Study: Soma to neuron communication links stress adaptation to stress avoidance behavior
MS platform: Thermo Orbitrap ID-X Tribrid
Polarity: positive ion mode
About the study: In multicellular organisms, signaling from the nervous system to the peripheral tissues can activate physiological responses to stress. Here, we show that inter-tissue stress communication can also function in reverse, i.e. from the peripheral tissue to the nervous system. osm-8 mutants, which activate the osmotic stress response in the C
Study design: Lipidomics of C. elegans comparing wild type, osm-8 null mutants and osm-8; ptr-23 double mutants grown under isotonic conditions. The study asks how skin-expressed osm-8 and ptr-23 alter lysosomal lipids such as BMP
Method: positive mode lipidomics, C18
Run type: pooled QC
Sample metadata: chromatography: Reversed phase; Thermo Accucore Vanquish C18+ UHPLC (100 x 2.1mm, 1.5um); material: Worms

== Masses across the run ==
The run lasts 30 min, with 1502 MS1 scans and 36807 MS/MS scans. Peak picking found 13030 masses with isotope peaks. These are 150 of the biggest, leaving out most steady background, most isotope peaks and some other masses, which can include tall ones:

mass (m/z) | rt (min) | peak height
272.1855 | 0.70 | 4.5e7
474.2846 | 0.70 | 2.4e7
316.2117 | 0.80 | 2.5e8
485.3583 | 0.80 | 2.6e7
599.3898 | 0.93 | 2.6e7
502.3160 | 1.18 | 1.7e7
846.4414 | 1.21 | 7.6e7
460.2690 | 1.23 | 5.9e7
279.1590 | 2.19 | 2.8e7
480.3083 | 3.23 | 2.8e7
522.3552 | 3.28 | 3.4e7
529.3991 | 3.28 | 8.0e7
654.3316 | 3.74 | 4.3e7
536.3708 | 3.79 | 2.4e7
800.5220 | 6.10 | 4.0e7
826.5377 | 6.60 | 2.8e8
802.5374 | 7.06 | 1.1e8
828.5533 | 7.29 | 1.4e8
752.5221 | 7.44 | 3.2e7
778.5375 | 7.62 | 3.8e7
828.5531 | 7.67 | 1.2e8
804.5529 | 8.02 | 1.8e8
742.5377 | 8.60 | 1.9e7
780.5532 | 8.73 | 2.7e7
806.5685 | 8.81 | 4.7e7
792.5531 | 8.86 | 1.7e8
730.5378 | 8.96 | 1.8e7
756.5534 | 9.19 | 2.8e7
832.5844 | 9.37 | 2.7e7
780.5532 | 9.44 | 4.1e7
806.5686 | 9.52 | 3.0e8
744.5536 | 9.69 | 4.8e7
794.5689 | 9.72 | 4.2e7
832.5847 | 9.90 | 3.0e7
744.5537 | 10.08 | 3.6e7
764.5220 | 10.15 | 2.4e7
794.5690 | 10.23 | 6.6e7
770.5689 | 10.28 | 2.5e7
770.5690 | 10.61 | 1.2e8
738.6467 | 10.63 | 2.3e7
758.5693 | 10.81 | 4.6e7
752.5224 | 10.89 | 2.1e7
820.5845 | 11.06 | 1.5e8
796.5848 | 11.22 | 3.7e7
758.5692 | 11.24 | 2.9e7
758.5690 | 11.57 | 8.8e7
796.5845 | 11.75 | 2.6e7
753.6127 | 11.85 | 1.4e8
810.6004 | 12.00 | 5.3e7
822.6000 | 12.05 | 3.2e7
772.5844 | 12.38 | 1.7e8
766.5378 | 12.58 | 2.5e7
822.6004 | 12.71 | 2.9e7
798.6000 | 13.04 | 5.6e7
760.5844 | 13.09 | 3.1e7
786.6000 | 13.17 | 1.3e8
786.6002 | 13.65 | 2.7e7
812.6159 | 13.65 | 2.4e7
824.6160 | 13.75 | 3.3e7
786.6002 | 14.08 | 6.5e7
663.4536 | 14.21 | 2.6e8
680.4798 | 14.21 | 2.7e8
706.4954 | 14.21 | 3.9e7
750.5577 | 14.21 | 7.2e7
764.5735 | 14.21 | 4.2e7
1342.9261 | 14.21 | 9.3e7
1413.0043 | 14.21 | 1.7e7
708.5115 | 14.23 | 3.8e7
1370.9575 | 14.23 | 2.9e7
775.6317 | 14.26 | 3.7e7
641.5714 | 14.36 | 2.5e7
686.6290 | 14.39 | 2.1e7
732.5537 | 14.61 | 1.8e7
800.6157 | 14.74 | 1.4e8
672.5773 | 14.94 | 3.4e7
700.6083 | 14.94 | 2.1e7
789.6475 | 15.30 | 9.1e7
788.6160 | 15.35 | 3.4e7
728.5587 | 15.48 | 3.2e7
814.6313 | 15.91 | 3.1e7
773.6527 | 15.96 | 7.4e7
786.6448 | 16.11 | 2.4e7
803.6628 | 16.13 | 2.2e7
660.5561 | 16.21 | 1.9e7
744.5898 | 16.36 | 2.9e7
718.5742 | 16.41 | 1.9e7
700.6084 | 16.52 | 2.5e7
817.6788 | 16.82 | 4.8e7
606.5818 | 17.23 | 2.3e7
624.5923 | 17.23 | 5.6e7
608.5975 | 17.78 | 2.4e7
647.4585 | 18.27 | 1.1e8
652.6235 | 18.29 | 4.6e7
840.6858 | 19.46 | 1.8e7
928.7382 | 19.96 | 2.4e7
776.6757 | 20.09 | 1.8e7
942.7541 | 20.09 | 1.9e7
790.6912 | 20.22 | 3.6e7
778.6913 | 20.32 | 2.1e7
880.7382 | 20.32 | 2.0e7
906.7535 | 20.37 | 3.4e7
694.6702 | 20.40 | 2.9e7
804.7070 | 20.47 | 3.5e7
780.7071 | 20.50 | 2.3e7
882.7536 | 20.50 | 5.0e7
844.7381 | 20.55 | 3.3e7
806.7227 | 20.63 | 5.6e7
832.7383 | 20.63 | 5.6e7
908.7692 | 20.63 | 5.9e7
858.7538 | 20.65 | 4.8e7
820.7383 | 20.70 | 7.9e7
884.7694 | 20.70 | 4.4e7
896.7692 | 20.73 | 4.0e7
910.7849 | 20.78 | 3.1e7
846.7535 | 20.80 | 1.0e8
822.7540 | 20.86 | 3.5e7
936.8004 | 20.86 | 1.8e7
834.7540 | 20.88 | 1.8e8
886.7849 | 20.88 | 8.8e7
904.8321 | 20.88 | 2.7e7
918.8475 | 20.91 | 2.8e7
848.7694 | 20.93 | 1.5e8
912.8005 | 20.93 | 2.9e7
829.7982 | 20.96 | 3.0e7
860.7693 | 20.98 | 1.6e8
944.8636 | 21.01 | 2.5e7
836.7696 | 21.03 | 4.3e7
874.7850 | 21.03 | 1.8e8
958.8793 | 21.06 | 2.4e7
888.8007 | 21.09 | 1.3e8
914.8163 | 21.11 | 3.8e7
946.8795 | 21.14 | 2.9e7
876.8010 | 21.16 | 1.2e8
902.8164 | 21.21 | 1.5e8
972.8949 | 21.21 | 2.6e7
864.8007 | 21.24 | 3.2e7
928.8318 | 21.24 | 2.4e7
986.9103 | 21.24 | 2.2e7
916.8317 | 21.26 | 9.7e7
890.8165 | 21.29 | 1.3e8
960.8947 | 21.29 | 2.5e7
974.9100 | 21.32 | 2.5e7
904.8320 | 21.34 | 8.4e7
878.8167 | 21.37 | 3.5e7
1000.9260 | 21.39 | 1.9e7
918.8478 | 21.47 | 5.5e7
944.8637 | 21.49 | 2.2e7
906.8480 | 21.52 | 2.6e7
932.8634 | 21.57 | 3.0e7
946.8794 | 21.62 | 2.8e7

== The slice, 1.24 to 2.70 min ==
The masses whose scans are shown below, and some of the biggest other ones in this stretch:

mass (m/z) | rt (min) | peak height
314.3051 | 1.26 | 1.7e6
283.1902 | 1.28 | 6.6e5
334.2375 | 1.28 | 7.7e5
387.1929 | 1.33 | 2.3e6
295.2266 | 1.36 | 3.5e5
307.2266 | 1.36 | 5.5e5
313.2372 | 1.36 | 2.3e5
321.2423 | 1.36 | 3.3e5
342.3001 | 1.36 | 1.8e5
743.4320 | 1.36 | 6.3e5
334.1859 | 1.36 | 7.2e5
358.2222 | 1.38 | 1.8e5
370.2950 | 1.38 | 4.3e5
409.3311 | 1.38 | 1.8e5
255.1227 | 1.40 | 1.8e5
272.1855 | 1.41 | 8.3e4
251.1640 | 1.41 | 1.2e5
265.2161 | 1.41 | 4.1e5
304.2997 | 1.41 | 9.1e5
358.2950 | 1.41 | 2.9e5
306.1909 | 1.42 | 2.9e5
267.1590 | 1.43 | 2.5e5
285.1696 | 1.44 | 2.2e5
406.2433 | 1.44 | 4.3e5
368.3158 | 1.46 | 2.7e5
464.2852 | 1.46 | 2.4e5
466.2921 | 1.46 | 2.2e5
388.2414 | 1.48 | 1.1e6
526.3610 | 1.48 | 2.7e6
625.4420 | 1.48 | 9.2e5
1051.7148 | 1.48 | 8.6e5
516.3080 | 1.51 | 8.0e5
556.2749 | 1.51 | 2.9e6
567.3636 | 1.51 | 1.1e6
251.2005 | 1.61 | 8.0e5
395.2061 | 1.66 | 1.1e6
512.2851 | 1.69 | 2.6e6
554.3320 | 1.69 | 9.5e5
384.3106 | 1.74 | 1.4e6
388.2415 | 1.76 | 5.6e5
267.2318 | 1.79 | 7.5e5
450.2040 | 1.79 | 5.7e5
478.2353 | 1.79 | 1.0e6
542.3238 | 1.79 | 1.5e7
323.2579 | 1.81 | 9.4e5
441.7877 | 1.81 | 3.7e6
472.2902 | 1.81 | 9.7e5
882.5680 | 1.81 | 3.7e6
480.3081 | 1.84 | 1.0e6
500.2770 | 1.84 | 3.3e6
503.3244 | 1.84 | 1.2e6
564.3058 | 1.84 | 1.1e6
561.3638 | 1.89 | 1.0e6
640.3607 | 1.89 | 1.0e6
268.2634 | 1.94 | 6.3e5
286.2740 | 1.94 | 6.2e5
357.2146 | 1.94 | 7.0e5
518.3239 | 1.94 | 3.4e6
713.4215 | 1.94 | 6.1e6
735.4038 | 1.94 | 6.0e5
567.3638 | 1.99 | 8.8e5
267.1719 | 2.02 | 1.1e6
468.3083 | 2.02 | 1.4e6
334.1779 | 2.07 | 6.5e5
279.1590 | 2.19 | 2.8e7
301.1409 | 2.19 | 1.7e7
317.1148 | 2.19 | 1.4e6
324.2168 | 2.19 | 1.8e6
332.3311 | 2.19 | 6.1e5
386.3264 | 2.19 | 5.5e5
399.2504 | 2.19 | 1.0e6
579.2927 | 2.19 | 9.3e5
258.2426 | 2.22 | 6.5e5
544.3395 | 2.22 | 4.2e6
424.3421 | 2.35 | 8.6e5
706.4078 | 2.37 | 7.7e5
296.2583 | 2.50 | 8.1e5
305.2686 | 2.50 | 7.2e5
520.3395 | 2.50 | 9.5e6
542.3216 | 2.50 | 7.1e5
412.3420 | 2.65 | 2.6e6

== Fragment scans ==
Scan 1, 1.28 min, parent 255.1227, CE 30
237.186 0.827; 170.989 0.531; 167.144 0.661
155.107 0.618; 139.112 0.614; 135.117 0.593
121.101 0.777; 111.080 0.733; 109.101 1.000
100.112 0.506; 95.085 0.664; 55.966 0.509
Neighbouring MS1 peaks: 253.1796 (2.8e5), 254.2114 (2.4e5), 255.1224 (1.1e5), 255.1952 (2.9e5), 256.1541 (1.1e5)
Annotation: Ion formula probably C13H19O5+. This scan alone may not settle the call. (p = 0.74) The spectrum may be mixed.
Annotated peaks:
- 95.085 C7H11+
- 109.101 C8H13+
- 111.080 C7H11O+
- 121.101 C9H13+
- 135.117 C10H15+
- 139.112 C9H15O+
- 155.107 C9H15O2+
- 167.144 C11H19O+ loss of C2O4

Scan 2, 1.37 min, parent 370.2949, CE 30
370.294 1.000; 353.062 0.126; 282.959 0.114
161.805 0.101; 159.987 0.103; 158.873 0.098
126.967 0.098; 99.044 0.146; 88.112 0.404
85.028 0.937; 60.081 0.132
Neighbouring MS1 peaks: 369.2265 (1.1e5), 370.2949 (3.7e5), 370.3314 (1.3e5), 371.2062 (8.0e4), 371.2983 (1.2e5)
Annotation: Ion formula C21H40NO4+; adduct and structure open. (p = 0.98).
Annotated peaks:
- 60.081 C3H10N+
- 85.028 C4H5O2+
- 88.112 C5H14N+
- 99.044 C5H7O2+
- 370.294 precursor

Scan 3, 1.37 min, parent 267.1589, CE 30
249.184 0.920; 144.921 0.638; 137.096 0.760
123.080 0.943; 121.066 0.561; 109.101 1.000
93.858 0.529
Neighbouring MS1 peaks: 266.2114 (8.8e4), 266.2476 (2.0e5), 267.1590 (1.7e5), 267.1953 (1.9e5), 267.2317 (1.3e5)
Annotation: Ion formula C15H23O4+; adduct and structure open. (p = 0.93).
Annotated peaks:
- 109.101 C8H13+
- 123.080 C8H11O+
- 137.096 C9H13O+

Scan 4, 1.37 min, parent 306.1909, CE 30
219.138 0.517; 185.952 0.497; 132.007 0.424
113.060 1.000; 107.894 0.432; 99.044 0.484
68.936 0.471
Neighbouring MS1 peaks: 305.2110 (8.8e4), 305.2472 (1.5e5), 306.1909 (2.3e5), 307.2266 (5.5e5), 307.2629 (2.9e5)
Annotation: Ion formula probably C14H28NO6+. This scan alone may not settle the call.

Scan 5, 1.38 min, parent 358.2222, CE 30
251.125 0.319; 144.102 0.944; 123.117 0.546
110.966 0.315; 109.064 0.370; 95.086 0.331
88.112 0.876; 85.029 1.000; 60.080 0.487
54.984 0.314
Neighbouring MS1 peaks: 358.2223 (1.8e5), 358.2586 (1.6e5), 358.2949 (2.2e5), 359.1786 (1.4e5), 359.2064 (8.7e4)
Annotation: Ion formula probably C18H32NO6+. (p = 0.88) Class: Fatty Acyls. The spectrum may be mixed.
Annotated peaks:
- 60.080 C3H10N+
- 85.029 C4H5O2+
- 88.112 C5H14N+
- 109.064 C7H9O+
- 123.117 C9H15+
- 144.102 C7H14NO2+

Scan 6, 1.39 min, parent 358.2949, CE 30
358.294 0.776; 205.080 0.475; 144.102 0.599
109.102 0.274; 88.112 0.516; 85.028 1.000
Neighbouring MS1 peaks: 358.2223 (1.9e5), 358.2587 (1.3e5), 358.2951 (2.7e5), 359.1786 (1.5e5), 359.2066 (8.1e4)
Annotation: Ion formula C20H40NO4+; adduct and structure open. (p = 0.92). Class: Fatty Acyls.
Annotated peaks:
- 85.028 C4H5O2+
- 88.112 C5H14N+
- 109.102 C8H13+
- 144.102 C7H14NO2+
- 358.294 precursor

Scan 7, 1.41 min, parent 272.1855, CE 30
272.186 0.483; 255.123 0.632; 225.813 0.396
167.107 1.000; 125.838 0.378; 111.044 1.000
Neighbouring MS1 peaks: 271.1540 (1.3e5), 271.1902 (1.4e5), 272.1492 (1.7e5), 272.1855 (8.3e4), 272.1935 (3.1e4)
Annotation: Ion formula C14H26NO4+; adduct and structure open. This scan alone may not settle the call. (p = 0.91) The spectrum may be mixed.
Annotated peaks:
- 111.044 C6H7O2+
- 167.107 C10H15O2+
- 272.186 precursor

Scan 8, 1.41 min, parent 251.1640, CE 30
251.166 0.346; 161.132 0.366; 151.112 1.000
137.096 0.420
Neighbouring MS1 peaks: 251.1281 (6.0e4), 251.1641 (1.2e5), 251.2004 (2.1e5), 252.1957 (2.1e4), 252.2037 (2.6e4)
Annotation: Ion formula C15H23O3+; adduct and structure open. (p = 0.99).
Annotated peaks:
- 137.096 C9H13O+
- 151.112 C10H15O+
- 161.132 C12H17+ loss of C3H6O3
- 251.166 precursor

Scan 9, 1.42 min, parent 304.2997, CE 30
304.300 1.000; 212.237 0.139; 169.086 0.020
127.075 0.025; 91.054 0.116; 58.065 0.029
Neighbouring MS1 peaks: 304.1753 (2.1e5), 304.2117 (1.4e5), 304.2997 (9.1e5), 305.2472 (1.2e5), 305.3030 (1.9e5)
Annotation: Ion formula C21H38N+; adduct and structure open. (p = 1.00). Class: Benzene and substituted derivatives.
Annotated peaks:
- 58.065 C3H8N+
- 91.054 C7H7+
- 212.237 C14H30N+ loss of C7H8
- 304.300 precursor

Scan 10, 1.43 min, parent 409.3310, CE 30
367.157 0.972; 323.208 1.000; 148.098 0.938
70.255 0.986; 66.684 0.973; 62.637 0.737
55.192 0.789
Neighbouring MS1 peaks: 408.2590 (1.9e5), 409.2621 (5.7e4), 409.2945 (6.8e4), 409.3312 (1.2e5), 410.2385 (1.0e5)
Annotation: Ion formula probably C25H45O4+. This scan alone may not settle the call. Some main peaks are unassigned, so the spectrum may be mixed. The spectrum may be mixed.

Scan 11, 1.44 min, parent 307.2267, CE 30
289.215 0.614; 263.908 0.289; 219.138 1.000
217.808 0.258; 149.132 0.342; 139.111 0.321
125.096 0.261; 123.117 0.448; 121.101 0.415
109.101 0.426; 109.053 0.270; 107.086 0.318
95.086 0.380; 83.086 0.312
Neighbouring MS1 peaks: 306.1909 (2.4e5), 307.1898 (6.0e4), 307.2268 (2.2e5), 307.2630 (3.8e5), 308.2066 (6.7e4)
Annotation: Ion formula C19H31O3+; adduct and structure open. (p = 0.96).
Possible structures for C19H30O3 [M+H]+ (probability):
- 13-(4-hydroxyphenyl)tridecanoic acid, O=C(O)CCCCCCCCCCCCc1ccc(O)cc1: 0.13
- 3beta-Hydroxy-homo-17a-oxa-5alpha-androstan-17-one, CC12CCC3C(CCC4CC(O)CCC43C)C1CCC(=O)O2: 0.04
- not listed: 0.83
Annotated peaks:
- 83.086 C6H11+
- 95.086 C7H11+
- 107.086 C8H11+
- 109.101 C8H13+
- 121.101 C9H13+
- 123.117 C9H15+
- 125.096 C8H13O+
- 139.111 C9H15O+
- 149.132 C11H17+
- 219.138 C14H19O2+ loss of C5H12O

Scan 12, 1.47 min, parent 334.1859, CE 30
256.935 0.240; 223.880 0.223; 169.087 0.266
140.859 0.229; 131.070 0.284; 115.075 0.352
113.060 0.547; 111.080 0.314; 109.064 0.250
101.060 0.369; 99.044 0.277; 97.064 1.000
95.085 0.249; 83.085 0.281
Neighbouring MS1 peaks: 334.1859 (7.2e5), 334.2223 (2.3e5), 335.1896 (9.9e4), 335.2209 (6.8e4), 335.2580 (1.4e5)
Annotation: Ion formula C15H28NO7+; adduct and structure open. (p = 0.97).
Annotated peaks:
- 83.085 C6H11+
- 95.085 C7H11+
- 97.064 C6H9O+
- 99.044 C5H7O2+
- 101.060 C5H9O2+
- 109.064 C7H9O+
- 111.080 C7H11O+
- 113.060 C6H9O2+
- 115.075 C6H11O2+
- 131.070 C6H11O3+

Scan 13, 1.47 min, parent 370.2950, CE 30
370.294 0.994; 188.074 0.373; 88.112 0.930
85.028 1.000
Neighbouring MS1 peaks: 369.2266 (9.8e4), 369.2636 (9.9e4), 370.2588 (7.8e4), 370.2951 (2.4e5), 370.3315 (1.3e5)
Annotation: Ion formula C21H40NO4+; adduct and structure open. (p = 0.93).
Annotated peaks:
- 85.028 C4H5O2+
- 88.112 C5H14N+
- 370.294 precursor

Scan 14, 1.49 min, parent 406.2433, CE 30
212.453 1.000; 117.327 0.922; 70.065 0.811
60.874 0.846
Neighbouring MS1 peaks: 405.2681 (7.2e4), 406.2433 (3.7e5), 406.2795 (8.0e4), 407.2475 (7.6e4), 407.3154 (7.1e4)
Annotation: Ion formula probably C19H36NO8+. This scan alone may not settle the call. Some main peaks are unassigned, so the spectrum may be mixed.

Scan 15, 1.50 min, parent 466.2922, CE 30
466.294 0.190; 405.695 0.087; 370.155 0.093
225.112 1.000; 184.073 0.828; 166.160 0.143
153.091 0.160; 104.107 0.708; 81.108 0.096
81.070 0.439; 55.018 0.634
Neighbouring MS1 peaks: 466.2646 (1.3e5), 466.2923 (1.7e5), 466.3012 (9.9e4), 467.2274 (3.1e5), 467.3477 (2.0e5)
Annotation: Tentatively the lipid LPC 14:1 (C22H44NO7P, [M+H]+). (p = 0.63) The spectrum may be mixed.
Annotated peaks:
- 55.018 C3H3O+
- 81.070 C6H9+
- 104.107 C5H14NO+
- 153.091 C9H13O2+
- 184.073 C5H15NO4P+
- 225.112 C12H17O4+
- 466.294 precursor

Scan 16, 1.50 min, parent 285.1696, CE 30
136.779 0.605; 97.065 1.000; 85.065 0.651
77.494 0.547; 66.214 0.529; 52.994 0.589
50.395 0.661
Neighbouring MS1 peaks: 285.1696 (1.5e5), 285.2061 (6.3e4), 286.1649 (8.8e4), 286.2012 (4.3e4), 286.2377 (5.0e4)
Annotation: Ion formula C15H25O5+; adduct and structure open. Some main peaks are unassigned, so the spectrum may be mixed. The spectrum may be mixed.

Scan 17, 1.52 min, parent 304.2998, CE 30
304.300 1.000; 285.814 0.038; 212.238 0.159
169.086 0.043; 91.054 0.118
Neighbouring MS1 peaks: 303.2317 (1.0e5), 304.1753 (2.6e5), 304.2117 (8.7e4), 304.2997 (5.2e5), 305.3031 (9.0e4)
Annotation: Ion formula C21H38N+; adduct and structure open. (p = 1.00). Class: Benzene and substituted derivatives.
Annotated peaks:
- 91.054 C7H7+
- 212.238 C14H30N+ loss of C7H8
- 304.300 precursor

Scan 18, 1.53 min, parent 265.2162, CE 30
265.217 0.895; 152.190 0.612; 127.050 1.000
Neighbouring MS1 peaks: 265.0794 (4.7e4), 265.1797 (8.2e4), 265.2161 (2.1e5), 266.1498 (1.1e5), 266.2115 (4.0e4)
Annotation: Ion formula probably C17H29O2+. This scan alone may not settle the call.

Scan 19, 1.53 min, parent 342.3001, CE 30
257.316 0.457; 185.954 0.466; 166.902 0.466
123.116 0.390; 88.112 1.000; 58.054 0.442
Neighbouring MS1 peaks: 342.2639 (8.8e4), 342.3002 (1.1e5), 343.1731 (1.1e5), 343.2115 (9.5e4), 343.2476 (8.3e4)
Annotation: Ion formula probably C20H40NO3+. Some main peaks are unassigned, so the spectrum may be mixed. The spectrum may be mixed.

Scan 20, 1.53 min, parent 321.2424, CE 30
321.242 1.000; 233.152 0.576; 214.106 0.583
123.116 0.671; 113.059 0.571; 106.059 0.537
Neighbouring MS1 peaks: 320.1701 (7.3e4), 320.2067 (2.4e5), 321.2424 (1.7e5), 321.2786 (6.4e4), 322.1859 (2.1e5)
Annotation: Ion formula probably C20H33O3+. The spectrum may be mixed.

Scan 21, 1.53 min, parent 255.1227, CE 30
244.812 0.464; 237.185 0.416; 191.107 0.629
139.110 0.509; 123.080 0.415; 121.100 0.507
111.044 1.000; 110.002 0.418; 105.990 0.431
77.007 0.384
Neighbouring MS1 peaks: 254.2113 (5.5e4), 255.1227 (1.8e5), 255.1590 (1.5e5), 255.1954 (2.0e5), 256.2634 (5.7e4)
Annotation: Ion formula probably C13H19O5+. This scan alone may not settle the call. (p = 0.84) The spectrum may be mixed.
Annotated peaks:
- 111.044 C6H7O2+
- 121.100 C9H13+
- 123.080 C8H11O+
- 191.107 C12H15O2+ loss of CH2O2 + H2O

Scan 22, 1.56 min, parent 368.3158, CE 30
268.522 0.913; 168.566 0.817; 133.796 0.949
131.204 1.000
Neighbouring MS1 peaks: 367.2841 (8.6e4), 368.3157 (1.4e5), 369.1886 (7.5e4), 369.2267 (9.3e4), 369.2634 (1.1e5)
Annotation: Ion formula probably C22H42NO3+. This scan alone may not settle the call. Some main peaks are unassigned, so the spectrum may be mixed. The spectrum may be mixed.

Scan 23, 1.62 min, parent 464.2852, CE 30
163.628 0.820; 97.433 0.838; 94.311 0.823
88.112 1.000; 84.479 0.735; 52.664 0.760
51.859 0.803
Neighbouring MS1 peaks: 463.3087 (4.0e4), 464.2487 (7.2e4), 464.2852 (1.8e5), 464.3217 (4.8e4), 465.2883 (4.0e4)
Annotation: Ion formula C22H42NO9+; adduct and structure open. Another ion of the same compound would help confirm this. Some main peaks are unassigned, so the spectrum may be mixed.

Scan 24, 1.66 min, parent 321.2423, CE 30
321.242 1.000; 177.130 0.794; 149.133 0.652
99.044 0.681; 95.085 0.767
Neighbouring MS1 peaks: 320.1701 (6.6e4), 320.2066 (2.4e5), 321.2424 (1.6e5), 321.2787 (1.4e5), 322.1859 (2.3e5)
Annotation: Ion formula C20H33O3+; adduct and structure open. (p = 0.97) The spectrum may be mixed.
Possible structures for C20H32O3 [M+H]+ (probability):
- CC1=CCCC2(C)OC2CCC(C)=CC(O)C(=C(C)CO)CC1: 0.14
- C=CCC1(C)CCCC2(C(C)=O)CCC3(OCC(C)(C)CO3)C12: 0.05
- CC1(C)C(O)CCC2(C)C1CCC13CC4CC(OC4(C)C1O)C23: 0.04
- not listed: 0.77
Annotated peaks:
- 95.085 C7H11+
- 99.044 C5H7O2+
- 149.133 C11H17+
- 321.242 precursor

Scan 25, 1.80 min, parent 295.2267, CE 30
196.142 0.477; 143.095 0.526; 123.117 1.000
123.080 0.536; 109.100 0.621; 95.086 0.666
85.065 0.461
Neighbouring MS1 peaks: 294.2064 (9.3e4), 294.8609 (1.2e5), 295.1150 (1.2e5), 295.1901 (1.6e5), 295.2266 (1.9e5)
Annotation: Ion formula C18H31O3+; adduct and structure open. (p = 0.93).
Annotated peaks:
- 85.065 C5H9O+
- 95.086 C7H11+
- 109.100 C8H13+
- 123.080 C8H11O+
- 123.117 C9H15+

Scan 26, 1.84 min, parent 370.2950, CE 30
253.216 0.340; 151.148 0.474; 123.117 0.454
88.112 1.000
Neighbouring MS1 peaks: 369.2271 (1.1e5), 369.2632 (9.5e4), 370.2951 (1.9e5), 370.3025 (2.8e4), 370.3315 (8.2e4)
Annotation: Ion formula C21H40NO4+; adduct and structure open. (p = 0.94).
Annotated peaks:
- 88.112 C5H14N+
- 123.117 C9H15+
- 151.148 C11H19+
- 253.216 C16H29O2+

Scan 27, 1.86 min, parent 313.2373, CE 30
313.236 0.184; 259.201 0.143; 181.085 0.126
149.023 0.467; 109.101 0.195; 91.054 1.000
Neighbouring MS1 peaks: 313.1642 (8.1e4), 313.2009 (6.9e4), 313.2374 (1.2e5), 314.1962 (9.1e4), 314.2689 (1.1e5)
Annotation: C18H33O4+; most likely C18H32O4 as [M+H]+. No structure assigned. (p = 0.73) The spectrum may be mixed.
Annotated peaks:
- 91.054 C7H7+
- 109.101 C8H13+
- 313.236 precursor

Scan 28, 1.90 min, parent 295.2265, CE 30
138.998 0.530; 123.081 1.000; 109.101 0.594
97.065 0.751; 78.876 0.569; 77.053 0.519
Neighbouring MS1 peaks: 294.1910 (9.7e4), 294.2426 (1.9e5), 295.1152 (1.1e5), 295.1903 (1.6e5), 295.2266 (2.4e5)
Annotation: Ion formula probably C18H31O3+. (p = 0.79) The spectrum may be mixed.
Possible structures for C18H30O3 [M+H]+ (probability):
- 4-hydroxy-6-(11-methyldodecyl)-pyran-2-one, CC(C)CCCCCCCCCCc1cc(O)cc(=O)o1: 0.16
- CCCCC(C)CC1(CC)C=C(CC)C(=CC(=O)OC)O1: 0.12
- not listed: 0.72
Annotated peaks:
- 97.065 C6H9O+
- 109.101 C8H13+
- 123.081 C8H11O+

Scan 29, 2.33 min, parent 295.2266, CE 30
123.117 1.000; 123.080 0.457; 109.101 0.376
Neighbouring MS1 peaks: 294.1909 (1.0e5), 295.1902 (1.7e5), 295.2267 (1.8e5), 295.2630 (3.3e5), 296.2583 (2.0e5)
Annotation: Ion formula C18H31O3+; adduct and structure open. (p = 0.98).
Annotated peaks:
- 109.101 C8H13+
- 123.080 C8H11O+
- 123.117 C9H15+

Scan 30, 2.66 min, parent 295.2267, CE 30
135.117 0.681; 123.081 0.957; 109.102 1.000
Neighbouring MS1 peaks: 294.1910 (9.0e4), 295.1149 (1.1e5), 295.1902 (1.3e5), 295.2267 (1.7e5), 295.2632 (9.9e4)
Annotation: Ion formula probably C18H31O3+. (p = 0.89) The spectrum may be mixed.
Annotated peaks:
- 123.081 C8H11O+
- 135.117 C10H15+

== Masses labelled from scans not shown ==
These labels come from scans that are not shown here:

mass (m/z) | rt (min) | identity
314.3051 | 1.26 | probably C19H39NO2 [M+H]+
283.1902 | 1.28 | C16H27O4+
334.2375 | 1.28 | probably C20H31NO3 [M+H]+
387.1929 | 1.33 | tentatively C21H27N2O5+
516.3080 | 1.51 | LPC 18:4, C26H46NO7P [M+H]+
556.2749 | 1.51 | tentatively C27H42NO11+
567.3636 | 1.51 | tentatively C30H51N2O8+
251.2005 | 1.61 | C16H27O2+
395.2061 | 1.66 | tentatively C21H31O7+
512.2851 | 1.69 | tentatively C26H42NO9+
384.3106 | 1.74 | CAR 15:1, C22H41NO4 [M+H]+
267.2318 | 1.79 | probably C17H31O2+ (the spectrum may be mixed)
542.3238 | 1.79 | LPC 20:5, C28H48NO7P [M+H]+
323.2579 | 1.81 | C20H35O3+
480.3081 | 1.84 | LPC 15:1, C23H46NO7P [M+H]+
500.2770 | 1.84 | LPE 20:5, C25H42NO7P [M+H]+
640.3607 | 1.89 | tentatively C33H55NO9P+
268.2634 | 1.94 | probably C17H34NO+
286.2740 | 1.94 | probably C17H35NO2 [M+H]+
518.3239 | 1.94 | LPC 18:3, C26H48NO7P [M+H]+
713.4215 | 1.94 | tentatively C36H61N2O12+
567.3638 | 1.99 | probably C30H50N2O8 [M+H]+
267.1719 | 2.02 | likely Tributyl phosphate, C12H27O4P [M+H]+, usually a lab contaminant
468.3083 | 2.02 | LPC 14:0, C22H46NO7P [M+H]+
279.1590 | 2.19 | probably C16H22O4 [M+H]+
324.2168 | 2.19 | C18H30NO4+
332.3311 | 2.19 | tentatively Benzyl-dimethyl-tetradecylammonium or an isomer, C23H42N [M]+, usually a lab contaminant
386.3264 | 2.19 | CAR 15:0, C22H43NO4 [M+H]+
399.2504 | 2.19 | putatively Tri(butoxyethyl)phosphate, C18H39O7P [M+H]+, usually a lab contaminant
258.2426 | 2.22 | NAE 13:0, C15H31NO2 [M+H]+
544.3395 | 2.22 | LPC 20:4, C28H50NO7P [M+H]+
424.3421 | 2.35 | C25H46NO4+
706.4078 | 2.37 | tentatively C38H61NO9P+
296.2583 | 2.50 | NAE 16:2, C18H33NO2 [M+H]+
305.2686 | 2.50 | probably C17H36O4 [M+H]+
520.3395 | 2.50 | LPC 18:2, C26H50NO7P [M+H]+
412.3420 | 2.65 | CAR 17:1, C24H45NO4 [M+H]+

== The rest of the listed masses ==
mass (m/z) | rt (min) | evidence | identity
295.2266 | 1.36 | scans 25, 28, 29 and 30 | C18H31O3+
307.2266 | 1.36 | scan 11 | C19H31O3+
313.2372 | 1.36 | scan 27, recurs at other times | probably C18H32O4 [M+H]+ (the spectrum may be mixed) (perhaps background, or a peak's tail)
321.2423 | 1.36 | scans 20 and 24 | tentatively C20H33O3+ (the spectrum may be mixed)
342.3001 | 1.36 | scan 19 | tentatively C20H40NO3+ (the spectrum may be mixed)
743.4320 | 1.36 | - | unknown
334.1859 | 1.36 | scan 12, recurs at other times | C15H28NO7+ (perhaps background, or a peak's tail)
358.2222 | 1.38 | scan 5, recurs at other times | tentatively C18H32NO6+ (the spectrum may be mixed) (perhaps background, or a peak's tail)
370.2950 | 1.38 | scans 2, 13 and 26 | C21H40NO4+
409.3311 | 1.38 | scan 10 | tentatively C25H45O4+ (the spectrum may be mixed)
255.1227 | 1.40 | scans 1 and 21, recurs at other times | tentatively C13H19O5+ (the spectrum may be mixed) (perhaps background, or a peak's tail)
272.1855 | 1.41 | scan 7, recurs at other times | probably C14H26NO4+ (the spectrum may be mixed) (perhaps background, or a peak's tail)
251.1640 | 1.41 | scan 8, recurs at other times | C15H23O3+ (perhaps background, or a peak's tail)
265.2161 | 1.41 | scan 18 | tentatively C17H29O2+
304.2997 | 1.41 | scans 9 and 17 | C21H38N+
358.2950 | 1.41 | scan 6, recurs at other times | C20H40NO4+ (perhaps background, or a peak's tail)
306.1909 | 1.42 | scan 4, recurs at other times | tentatively C14H28NO6+ (perhaps background, or a peak's tail)
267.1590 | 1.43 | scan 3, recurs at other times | C15H23O4+ (perhaps background, or a peak's tail)
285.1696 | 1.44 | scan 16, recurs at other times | probably C15H25O5+ (the spectrum may be mixed) (perhaps background, or a peak's tail)
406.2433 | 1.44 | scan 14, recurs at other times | tentatively C19H36NO8+ (the spectrum may be mixed) (perhaps background, or a peak's tail)
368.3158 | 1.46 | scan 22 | tentatively C22H42NO3+ (the spectrum may be mixed)
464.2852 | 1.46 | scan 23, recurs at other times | probably C22H42NO9+ (the spectrum may be mixed) (perhaps background, or a peak's tail)
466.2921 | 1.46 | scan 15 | tentatively LPC 14:1, C22H44NO7P [M+H]+ (the spectrum may be mixed)
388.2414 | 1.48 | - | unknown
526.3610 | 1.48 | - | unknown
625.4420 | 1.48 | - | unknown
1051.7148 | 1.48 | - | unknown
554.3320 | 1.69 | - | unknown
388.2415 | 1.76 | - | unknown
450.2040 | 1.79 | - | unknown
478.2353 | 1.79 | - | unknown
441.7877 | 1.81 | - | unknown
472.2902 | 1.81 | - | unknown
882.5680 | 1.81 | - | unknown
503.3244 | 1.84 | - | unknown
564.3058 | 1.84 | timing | probably [M+Na]+ of the molecule that gives 542.3238 (LPC 20:5)
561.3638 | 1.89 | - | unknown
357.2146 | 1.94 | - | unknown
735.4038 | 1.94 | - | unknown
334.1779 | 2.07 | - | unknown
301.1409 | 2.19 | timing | probably [M+Na]+ of the molecule that gives 279.1590 (C16H22O4)
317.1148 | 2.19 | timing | probably [M+K]+ of the molecule that gives 279.1590 (C16H22O4)
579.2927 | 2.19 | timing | probably [2M+Na]+ of the molecule that gives 279.1590 (C16H22O4)
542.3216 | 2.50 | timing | probably [M+Na]+ of the molecule that gives 520.3395 (LPC 18:2)

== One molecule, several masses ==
- At 1.79 min, 2 masses probably come from one molecule, LPC 20:5 (C28H48NO7P): 542.3238 [M+H]+ and 564.3058 [M+Na]+.
- At 2.19 min, 4 masses probably come from one molecule, C16H22O4: 279.1590 [M+H]+, 301.1409 [M+Na]+, 317.1148 [M+K]+ and 579.2927 [2M+Na]+.
- At 2.50 min, 2 masses probably come from one molecule, LPC 18:2 (C26H50NO7P): 520.3395 [M+H]+ and 542.3216 [M+Na]+.